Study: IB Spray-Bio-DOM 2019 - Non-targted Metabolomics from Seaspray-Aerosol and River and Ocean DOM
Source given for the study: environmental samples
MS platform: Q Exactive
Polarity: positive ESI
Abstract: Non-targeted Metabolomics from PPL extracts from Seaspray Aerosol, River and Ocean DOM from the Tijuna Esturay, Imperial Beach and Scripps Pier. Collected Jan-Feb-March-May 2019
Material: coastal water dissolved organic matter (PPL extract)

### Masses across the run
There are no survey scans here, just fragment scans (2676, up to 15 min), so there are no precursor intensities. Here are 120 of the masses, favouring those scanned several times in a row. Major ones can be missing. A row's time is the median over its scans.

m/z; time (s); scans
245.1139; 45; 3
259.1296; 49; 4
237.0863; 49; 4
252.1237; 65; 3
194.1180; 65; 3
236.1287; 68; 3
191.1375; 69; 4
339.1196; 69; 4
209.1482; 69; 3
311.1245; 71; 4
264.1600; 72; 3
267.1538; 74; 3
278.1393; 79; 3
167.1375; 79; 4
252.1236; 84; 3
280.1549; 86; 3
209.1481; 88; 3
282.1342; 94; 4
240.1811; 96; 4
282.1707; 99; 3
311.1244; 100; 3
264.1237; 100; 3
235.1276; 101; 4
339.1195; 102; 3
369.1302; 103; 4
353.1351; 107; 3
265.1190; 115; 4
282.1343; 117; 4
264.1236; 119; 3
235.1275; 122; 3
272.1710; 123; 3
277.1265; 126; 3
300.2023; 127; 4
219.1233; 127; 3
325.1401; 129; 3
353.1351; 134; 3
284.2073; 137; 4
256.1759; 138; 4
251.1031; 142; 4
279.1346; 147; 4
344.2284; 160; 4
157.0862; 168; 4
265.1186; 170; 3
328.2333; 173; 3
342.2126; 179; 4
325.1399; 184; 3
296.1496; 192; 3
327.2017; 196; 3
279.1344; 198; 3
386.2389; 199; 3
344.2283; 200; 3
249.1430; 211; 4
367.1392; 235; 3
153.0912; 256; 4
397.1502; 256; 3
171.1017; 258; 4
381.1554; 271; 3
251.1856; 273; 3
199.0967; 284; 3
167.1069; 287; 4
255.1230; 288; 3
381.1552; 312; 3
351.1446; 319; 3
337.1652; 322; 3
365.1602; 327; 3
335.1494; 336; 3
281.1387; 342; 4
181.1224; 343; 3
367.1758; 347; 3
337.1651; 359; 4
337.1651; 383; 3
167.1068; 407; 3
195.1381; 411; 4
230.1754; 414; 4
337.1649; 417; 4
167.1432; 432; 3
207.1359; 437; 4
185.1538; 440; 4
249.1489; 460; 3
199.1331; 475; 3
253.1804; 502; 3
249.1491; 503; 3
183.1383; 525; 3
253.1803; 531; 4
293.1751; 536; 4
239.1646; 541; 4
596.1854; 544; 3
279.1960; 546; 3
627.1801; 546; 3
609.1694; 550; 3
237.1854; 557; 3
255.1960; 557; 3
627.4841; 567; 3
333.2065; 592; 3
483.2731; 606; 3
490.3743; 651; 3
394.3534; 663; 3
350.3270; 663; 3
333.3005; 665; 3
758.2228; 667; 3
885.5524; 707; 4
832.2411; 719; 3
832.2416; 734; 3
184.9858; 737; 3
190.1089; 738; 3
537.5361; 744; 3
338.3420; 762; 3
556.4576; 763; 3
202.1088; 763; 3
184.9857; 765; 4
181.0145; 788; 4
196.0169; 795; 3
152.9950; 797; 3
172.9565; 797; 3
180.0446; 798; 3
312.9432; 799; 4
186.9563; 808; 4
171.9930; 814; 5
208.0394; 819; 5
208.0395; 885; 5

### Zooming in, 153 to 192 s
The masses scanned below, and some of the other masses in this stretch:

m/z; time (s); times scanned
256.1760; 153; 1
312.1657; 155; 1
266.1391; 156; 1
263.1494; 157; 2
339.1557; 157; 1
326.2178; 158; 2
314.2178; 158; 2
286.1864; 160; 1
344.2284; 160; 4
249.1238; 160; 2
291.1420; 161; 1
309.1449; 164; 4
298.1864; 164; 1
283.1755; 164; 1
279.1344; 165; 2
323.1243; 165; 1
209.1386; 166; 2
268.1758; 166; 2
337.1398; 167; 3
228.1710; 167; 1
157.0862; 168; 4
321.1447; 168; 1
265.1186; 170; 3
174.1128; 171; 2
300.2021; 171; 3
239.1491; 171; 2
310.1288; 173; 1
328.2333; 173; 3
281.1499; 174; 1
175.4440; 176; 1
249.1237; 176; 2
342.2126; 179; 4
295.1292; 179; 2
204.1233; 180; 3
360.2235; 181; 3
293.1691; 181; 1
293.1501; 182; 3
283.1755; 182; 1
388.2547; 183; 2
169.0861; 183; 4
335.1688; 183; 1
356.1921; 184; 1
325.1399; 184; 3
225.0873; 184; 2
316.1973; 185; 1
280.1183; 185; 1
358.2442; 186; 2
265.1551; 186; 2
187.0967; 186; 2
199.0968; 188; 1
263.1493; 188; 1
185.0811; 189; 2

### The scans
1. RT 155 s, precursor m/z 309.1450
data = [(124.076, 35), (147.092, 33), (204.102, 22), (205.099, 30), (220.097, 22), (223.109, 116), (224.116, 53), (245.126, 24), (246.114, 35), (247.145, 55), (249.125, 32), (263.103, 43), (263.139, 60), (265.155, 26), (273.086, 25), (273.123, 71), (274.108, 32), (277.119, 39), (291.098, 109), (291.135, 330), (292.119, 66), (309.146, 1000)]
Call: Composition C15H21N2O5+; not identified further. Confidence 0.99.
Peak assignments:
  309.146: C15H21N2O5+ (precursor)
  292.119: C15H18NO5+
  291.135: C15H19N2O4+
  277.119: C14H17N2O4+
  274.108: C15H16NO4+
  273.123: C15H17N2O3+
  265.155: C14H21N2O3+
  263.139: C14H19N2O3+
  263.103: C13H15N2O4+
  247.145: C14H19N2O2+
  246.114: C14H16NO3+
  224.116: C11H16N2O3+•
  223.109: C11H15N2O3+
  220.097: C12H14NO3+
  204.102: C12H14NO2+
  147.092: C9H11N2+
  124.076: C7H10NO+

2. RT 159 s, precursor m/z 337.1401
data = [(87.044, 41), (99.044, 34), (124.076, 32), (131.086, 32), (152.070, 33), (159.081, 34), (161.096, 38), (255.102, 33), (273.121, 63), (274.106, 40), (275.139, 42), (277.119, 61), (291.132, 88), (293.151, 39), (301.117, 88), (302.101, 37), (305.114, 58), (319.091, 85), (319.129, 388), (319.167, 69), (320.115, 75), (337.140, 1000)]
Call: C16H21N2O6+; most likely C16H20N2O6 as [M+H]+. No structure assigned. Confidence 0.76.
Peak assignments:
  337.140: C16H21N2O6+ (precursor)
  319.129: C16H19N2O5+
  305.114: C15H17N2O5+
  293.151: C15H21N2O4+
  277.119: C14H17N2O4+
  275.139: C15H19N2O3+
  273.121: C12H19NO6+•
  161.096: C11H13O+
  159.081: C11H11O+
  152.070: C8H10NO2+
  131.086: C10H11+
  124.076: C7H10NO+
  99.044: C5H7O2+
  87.044: C4H7O2+

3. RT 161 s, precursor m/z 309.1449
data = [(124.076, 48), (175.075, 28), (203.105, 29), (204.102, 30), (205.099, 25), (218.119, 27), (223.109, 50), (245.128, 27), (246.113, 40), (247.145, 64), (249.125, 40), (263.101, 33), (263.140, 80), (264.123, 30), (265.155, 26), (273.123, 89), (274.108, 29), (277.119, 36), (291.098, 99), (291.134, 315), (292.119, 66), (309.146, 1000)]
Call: Composition C15H21N2O5+; not identified further. Confidence 0.99.
Peak assignments:
  309.146: C15H21N2O5+ (precursor)
  292.119: C15H18NO5+
  291.134: C15H19N2O4+
  277.119: C14H17N2O4+
  274.108: C15H16NO4+
  273.123: C15H17N2O3+
  265.155: C14H21N2O3+
  264.123: C14H18NO4+
  263.140: C14H19N2O3+
  247.145: C14H19N2O2+
  246.113: C14H16NO3+
  223.109: C11H15N2O3+
  204.102: C12H14NO2+
  175.075: C11H11O2+
  124.076: C7H10NO+

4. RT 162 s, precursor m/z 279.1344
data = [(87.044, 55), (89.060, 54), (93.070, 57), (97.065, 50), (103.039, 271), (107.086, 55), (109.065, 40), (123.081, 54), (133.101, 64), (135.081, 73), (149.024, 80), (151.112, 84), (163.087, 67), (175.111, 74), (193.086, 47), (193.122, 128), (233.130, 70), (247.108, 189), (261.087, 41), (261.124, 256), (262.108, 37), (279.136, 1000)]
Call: C14H19N2O4+; most likely C14H18N2O4 as [M+H]+. No structure assigned. Confidence 0.77.
Peak assignments:
  279.136: C14H19N2O4+ (precursor)
  262.108: C14H16NO4+
  261.124: C14H17N2O3+
  247.108: C13H15N2O3+
  193.122: C12H17O2+
  193.086: C11H13O3+
  175.111: C12H15O+
  163.087: C9H11N2O+
  151.112: C10H15O+
  149.024: C8H5O3+
  135.081: C9H11O+
  133.101: C10H13+
  109.065: C7H9O+
  107.086: C8H11+
  103.039: C4H7O3+
  97.065: C6H9O+
  93.070: C7H9+
  87.044: C4H7O2+

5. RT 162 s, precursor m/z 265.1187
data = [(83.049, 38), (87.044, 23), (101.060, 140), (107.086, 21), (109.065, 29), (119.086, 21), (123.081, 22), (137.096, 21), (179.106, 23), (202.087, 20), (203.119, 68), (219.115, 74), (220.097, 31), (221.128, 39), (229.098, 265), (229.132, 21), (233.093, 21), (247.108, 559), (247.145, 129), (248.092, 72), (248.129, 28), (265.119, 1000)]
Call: Composition C13H17N2O4+; not identified further. Confidence 1.00.
Peak assignments:
  265.119: C13H17N2O4+ (precursor)
  248.092: C13H14NO4+
  247.108: C13H15N2O3+
  229.098: C13H13N2O2+
  221.128: C12H17N2O2+
  220.097: C12H14NO3+
  203.119: C12H15N2O+
  179.106: C11H15O2+
  109.065: C7H9O+
  101.060: C5H9O2+
  87.044: C4H7O2+
  83.049: C5H7O+

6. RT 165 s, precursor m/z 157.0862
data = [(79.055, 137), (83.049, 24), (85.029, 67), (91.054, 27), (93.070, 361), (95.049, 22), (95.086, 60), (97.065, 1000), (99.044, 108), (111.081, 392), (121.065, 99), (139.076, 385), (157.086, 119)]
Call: Composition C8H13O3+; not identified further. Confidence 1.00.
Peak assignments:
  157.086: C8H13O3+ (precursor)
  139.076: C8H11O2+
  121.065: C8H9O+
  111.081: C7H11O+
  99.044: C5H7O2+
  97.065: C6H9O+
  95.086: C7H11+
  93.070: C7H9+
  85.029: C4H5O2+
  79.055: C6H7+

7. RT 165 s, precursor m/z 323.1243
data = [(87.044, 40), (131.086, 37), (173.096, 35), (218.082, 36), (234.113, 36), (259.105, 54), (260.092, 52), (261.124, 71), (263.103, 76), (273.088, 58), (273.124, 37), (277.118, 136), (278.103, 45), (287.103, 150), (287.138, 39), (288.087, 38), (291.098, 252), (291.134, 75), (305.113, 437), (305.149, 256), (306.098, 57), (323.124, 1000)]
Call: Composition C15H19N2O6+; not identified further. Confidence 0.99.
Peak assignments:
  323.124: C15H19N2O6+ (precursor)
  306.098: C15H16NO6+
  305.113: C15H17N2O5+
  291.098: C14H15N2O5+
  288.087: C15H14NO5+
  287.103: C15H15N2O4+
  278.103: C14H16NO5+
  277.118: C14H17N2O4+
  273.088: C14H13N2O4+
  263.103: C13H15N2O4+
  261.124: C14H17N2O3+
  260.092: C14H14NO4+
  259.105: C11H17NO6+•
  234.113: C13H16NO3+
  218.082: C12H12NO3+
  173.096: C12H13O+
  131.086: C10H11+
  87.044: C4H7O2+

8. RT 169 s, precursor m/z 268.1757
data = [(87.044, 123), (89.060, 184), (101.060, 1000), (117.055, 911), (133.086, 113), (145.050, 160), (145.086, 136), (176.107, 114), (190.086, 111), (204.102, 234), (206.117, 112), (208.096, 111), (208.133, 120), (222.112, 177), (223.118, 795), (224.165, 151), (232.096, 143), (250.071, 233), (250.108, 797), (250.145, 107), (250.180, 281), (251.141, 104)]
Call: C11H26NO6+; most likely C11H22O6 as [M+NH4]+. No structure assigned. Confidence 0.96.
Peak assignments:
  223.118: C9H19O6+
  145.086: C7H13O3+
  145.050: C6H9O4+
  133.086: C6H13O3+
  117.055: C5H9O3+
  101.060: C5H9O2+
  89.060: C4H9O2+
  87.044: C4H7O2+

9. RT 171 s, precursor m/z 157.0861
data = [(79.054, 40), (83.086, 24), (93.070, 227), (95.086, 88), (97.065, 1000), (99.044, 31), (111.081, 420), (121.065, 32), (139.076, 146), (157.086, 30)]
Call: C8H13O3+; most likely C8H12O3 as [M+H]+. No structure assigned. Confidence 0.92.
Peak assignments:
  157.086: C8H13O3+ (precursor)
  139.076: C8H11O2+
  111.081: C7H11O+
  97.065: C6H9O+
  95.086: C7H11+
  93.070: C7H9+
  79.054: C6H7+
Chance of each structure for C8H12O3 [M+H]+:
  7% 4-(3-oxobutyl)oxolan-2-one, CC(=O)CCC1COC(=O)C1
  7% 5-(3-oxobutyl)oxolan-2-one, CC(=O)CCC1CCC(=O)O1
  6% 5,5-dimethyl-3,3a,6,6a-tetrahydrofuro[3,2-b]furan-2-one, CC1(C)CC2OC(=O)CC2O1
  80% other

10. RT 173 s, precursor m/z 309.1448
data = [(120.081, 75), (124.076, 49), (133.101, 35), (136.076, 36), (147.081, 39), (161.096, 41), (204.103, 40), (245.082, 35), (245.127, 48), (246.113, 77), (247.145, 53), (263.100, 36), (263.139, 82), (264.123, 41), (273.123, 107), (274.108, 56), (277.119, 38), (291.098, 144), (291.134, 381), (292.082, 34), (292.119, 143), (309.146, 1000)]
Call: Composition C15H21N2O5+; not identified further. Confidence 0.99.
Peak assignments:
  309.146: C15H21N2O5+ (precursor)
  292.119: C15H18NO5+
  291.134: C15H19N2O4+
  277.119: C14H17N2O4+
  274.108: C15H16NO4+
  273.123: C15H17N2O3+
  264.123: C14H18NO4+
  263.139: C14H19N2O3+
  247.145: C14H19N2O2+
  246.113: C14H16NO3+
  204.103: C12H14NO2+
  161.096: C11H13O+
  147.081: C10H11O+
  136.076: C8H10NO+
  133.101: C10H13+
  124.076: C7H10NO+
  120.081: C8H10N+

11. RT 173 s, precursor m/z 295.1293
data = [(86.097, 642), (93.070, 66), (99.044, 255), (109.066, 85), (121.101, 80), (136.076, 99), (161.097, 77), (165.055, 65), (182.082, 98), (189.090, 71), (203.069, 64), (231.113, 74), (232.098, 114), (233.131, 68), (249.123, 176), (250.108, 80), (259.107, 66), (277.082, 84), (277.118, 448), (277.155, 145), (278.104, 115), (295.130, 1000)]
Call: C14H19N2O5+; most likely C14H18N2O5 as [M+H]+. No structure assigned. Confidence 0.76.
Peak assignments:
  295.130: C14H19N2O5+ (precursor)
  278.104: C14H16NO5+
  277.118: C14H17N2O4+
  250.108: C13H16NO4+
  249.123: C13H17N2O3+
  232.098: C13H14NO3+
  231.113: C13H15N2O2+
  189.090: C12H13O2+
  182.082: C9H12NO3+
  165.055: C9H9O3+
  161.097: C11H13O+
  136.076: C8H10NO+
  109.066: C7H9O+
  99.044: C5H7O2+
  93.070: C7H9+
  86.097: C5H12N+

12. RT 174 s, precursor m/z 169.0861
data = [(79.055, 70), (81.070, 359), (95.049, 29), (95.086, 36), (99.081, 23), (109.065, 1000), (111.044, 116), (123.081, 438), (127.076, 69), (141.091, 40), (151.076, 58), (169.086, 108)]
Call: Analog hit: Vanylglycol | COc1cc(C(O)CO)ccc1O | [M+H-H2O]+ | delta +2.0157 | +H2. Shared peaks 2, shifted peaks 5. That gives C9H13O3+. The link is tentative.
Peak assignments:
  169.086: C9H13O3+ (precursor)
  151.076: C9H11O2+
  127.076: C7H11O2+
  111.044: C6H7O2+
  109.065: C7H9O+
  95.049: C6H7O+
  81.070: C6H9+
  79.055: C6H7+

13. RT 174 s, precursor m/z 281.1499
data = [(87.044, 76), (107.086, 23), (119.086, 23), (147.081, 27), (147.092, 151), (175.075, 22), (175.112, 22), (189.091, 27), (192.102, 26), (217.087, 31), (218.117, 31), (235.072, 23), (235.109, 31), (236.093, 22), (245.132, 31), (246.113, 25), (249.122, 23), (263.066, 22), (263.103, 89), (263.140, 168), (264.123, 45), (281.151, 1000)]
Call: Composition C14H21N2O4+; not identified further. Confidence 0.94.
Peak assignments:
  281.151: C14H21N2O4+ (precursor)
  264.123: C14H18NO4+
  263.140: C14H19N2O3+
  246.113: C14H16NO3+
  235.109: C12H15N2O3+
  218.117: C13H16NO2+
  217.087: C13H13O3+
  192.102: C11H14NO2+
  189.091: C12H13O2+
  175.112: C12H15O+
  175.075: C11H11O2+
  147.092: C9H11N2+
  147.081: C10H11O+
  119.086: C9H11+
  107.086: C8H11+
  87.044: C4H7O2+

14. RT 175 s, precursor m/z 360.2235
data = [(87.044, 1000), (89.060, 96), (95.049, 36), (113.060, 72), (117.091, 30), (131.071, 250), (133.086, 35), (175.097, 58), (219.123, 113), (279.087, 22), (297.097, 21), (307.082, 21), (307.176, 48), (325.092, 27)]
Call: Composition C14H34NO9+; not identified further. This ion alone may not settle the call. Confidence 0.92.
Peak assignments:
  307.176: C14H27O7+
  175.097: C8H15O4+
  131.071: C6H11O3+
  113.060: C6H9O2+
  89.060: C4H9O2+
  87.044: C4H7O2+

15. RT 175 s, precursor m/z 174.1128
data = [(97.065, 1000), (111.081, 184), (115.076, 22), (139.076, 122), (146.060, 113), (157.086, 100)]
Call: Elutes with scan 9, and the two masses fit one molecule, C8H12O3, as [M+H]+ there and [M+NH4]+ here. That would make the ion C8H16NO3+.
Peak assignments:
  157.086: C8H13O3+
  139.076: C8H11O2+
  111.081: C7H11O+
  97.065: C6H9O+

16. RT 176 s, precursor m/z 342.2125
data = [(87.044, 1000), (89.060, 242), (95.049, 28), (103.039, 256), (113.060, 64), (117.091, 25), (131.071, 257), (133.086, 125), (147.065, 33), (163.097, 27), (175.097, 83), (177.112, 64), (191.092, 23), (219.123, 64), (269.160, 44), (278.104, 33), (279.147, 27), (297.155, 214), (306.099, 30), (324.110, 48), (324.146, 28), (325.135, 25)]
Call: C14H32NO8+; most likely C14H28O8 as [M+NH4]+. No structure assigned. Confidence 0.92.
Peak assignments:
  297.155: C12H25O8+
  269.160: C11H25O7+
  177.112: C8H17O4+
  175.097: C8H15O4+
  133.086: C6H13O3+
  131.071: C6H11O3+
  113.060: C6H9O2+
  103.039: C4H7O3+
  89.060: C4H9O2+
  87.044: C4H7O2+
Chance of each structure for C14H28O8 [M+NH4]+:
  13% CCOC(=O)COCCOCCOCCOCCOCCO
  9% formylmethyl hexaethylene glycol, O=CCOCCOCCOCCOCCOCCOCCO
  78% other

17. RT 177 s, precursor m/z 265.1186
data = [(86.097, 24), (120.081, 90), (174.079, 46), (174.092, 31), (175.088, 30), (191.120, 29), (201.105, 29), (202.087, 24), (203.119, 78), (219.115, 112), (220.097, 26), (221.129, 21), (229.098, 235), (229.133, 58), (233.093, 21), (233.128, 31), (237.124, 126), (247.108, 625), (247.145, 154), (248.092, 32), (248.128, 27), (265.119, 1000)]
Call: Composition C13H17N2O4+; not identified further. Confidence 0.99.
Peak assignments:
  265.119: C13H17N2O4+ (precursor)
  248.092: C13H14NO4+
  247.108: C13H15N2O3+
  237.124: C12H17N2O3+
  229.098: C13H13N2O2+
  220.097: C12H14NO3+
  203.119: C12H15N2O+
  175.088: C10H11N2O+
  174.092: C11H12NO+
  120.081: C8H10N+

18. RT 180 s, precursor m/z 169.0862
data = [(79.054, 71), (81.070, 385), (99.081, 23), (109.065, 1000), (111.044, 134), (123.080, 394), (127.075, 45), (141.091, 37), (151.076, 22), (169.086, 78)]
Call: Composition C9H13O3+; not identified further. Confidence 1.00.
Peak assignments:
  169.086: C9H13O3+ (precursor)
  127.075: C7H11O2+
  111.044: C6H7O2+
  109.065: C7H9O+
  81.070: C6H9+
  79.054: C6H7+

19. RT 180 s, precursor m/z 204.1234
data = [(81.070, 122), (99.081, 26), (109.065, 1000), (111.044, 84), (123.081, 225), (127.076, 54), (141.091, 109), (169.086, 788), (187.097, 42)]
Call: Composition C9H18NO4+; not identified further. Confidence 1.00. Likely class: Lactones.
Peak assignments:
  187.097: C9H15O4+
  169.086: C9H13O3+
  141.091: C8H13O2+
  127.076: C7H11O2+
  111.044: C6H7O2+
  109.065: C7H9O+
  81.070: C6H9+

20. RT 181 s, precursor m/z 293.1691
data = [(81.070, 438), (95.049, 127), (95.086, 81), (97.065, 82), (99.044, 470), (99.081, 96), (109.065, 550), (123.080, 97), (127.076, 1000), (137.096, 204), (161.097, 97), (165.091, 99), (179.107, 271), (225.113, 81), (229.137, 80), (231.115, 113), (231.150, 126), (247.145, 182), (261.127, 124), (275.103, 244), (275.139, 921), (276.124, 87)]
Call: Low-mass fragments fit 137.096 C9H13O+, 127.076 C7H11O2+, 109.065 C7H9O+, 99.081 C6H11O+, 99.044 C5H7O2+, 97.065 C6H9O+, 95.086 C7H11+, 95.049 C6H7O+, 81.070 C6H9+.

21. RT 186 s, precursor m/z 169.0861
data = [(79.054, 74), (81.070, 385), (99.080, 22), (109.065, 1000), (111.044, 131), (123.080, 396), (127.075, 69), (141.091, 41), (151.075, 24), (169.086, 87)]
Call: Composition C9H13O3+; not identified further. Confidence 1.00.
Peak assignments:
  169.086: C9H13O3+ (precursor)
  141.091: C8H13O2+
  127.075: C7H11O2+
  111.044: C6H7O2+
  109.065: C7H9O+
  81.070: C6H9+
  79.054: C6H7+

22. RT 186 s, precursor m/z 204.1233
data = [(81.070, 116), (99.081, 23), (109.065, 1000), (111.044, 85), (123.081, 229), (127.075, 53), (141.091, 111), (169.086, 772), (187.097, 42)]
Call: Composition C9H18NO4+; not identified further. Confidence 1.00.
Peak assignments:
  187.097: C9H15O4+
  169.086: C9H13O3+
  141.091: C8H13O2+
  127.075: C7H11O2+
  111.044: C6H7O2+
  109.065: C7H9O+
  81.070: C6H9+

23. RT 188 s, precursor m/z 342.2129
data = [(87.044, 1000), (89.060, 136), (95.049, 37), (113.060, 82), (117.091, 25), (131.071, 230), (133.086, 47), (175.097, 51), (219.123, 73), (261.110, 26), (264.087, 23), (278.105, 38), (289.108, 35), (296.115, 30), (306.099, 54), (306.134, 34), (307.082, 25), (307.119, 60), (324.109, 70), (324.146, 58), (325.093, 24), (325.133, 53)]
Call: C14H32NO8+; most likely C14H28O8 as [M+NH4]+. No structure assigned. Confidence 0.98.
Peak assignments:
  175.097: C8H15O4+
  133.086: C6H13O3+
  131.071: C6H11O3+
  113.060: C6H9O2+
  89.060: C4H9O2+
  87.044: C4H7O2+

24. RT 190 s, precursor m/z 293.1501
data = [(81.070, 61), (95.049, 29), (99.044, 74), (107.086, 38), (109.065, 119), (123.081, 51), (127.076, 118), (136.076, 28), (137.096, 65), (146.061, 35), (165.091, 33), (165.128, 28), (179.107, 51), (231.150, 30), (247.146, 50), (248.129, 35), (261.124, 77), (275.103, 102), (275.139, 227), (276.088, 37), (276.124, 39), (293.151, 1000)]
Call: Composition C15H21N2O4+; not identified further. Confidence 0.99.
Peak assignments:
  293.151: C15H21N2O4+ (precursor)
  276.124: C15H18NO4+
  275.139: C15H19N2O3+
  261.124: C14H17N2O3+
  248.129: C14H18NO3+
  231.150: C14H19N2O+
  179.107: C11H15O2+
  165.128: C11H17O+
  165.091: C10H13O2+
  146.061: C9H8NO+
  137.096: C9H13O+
  136.076: C8H10NO+
  127.076: C7H11O2+
  109.065: C7H9O+
  107.086: C8H11+
  99.044: C5H7O2+
  95.049: C6H7O+
  81.070: C6H9+

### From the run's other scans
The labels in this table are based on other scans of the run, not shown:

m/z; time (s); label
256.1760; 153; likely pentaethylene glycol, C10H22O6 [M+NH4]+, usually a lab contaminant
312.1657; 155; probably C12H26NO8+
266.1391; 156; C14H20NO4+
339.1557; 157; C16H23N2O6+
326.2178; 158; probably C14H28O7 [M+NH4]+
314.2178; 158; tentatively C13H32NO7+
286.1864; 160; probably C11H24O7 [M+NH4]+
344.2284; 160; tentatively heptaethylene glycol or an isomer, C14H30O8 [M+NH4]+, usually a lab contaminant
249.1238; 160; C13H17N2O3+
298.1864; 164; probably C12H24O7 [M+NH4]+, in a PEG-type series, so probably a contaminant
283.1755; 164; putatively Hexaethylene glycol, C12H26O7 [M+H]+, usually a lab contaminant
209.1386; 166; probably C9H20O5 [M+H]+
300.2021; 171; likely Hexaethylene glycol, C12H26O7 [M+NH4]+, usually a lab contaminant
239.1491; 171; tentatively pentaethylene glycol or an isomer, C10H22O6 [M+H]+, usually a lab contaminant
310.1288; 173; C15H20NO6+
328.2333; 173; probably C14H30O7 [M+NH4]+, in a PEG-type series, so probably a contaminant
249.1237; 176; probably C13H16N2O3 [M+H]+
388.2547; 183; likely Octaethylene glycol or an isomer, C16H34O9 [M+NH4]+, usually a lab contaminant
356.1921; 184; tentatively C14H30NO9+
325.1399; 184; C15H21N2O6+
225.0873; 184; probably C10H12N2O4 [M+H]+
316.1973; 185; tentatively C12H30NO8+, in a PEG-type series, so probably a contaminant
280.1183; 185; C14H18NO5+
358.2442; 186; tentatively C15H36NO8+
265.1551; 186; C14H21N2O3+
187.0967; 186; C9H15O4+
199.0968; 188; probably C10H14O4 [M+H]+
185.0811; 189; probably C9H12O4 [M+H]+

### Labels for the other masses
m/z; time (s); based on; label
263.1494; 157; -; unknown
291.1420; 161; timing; probably [M+Na]+ of the molecule that gives 286.1864 (C11H24O7)
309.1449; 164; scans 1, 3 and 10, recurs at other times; C15H21N2O5+ (perhaps background, or a peak's tail)
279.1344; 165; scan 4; probably C14H18N2O4 [M+H]+
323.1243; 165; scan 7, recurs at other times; C15H19N2O6+ (perhaps background, or a peak's tail)
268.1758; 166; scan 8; probably C11H22O6 [M+NH4]+
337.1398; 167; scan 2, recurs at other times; probably C16H20N2O6 [M+H]+ (perhaps background, or a peak's tail)
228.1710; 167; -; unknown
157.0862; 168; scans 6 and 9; probably C8H12O3 [M+H]+
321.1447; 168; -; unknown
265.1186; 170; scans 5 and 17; C13H17N2O4+
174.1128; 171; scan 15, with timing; probably [M+NH4]+ of the molecule that gives 157.0862 (C8H12O3)
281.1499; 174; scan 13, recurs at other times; C14H21N2O4+ (perhaps background, or a peak's tail)
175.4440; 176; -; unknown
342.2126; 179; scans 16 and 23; probably C14H28O8 [M+NH4]+, in a PEG-type series, so probably a contaminant
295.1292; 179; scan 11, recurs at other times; probably C14H18N2O5 [M+H]+ (perhaps background, or a peak's tail)
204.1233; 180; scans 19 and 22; C9H18NO4+
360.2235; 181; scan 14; probably C14H34NO9+, in a PEG-type series, so probably a contaminant
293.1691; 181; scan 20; unknown
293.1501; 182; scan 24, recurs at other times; C15H21N2O4+ (perhaps background, or a peak's tail)
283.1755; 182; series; probably an ethoxylated polymer, one of a series 44.026 Da apart in neutral mass
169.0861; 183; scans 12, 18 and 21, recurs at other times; C9H13O3+ (perhaps background, or a peak's tail)
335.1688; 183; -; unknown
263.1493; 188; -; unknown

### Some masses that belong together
- At 160 s, 2 masses probably come from one molecule, C11H24O7: 286.1864 [M+NH4]+ and 291.1420 [M+Na]+.
- At 168 s, 2 masses probably come from one molecule, C8H12O3: 157.0862 [M+H]+ and 174.1128 [M+NH4]+.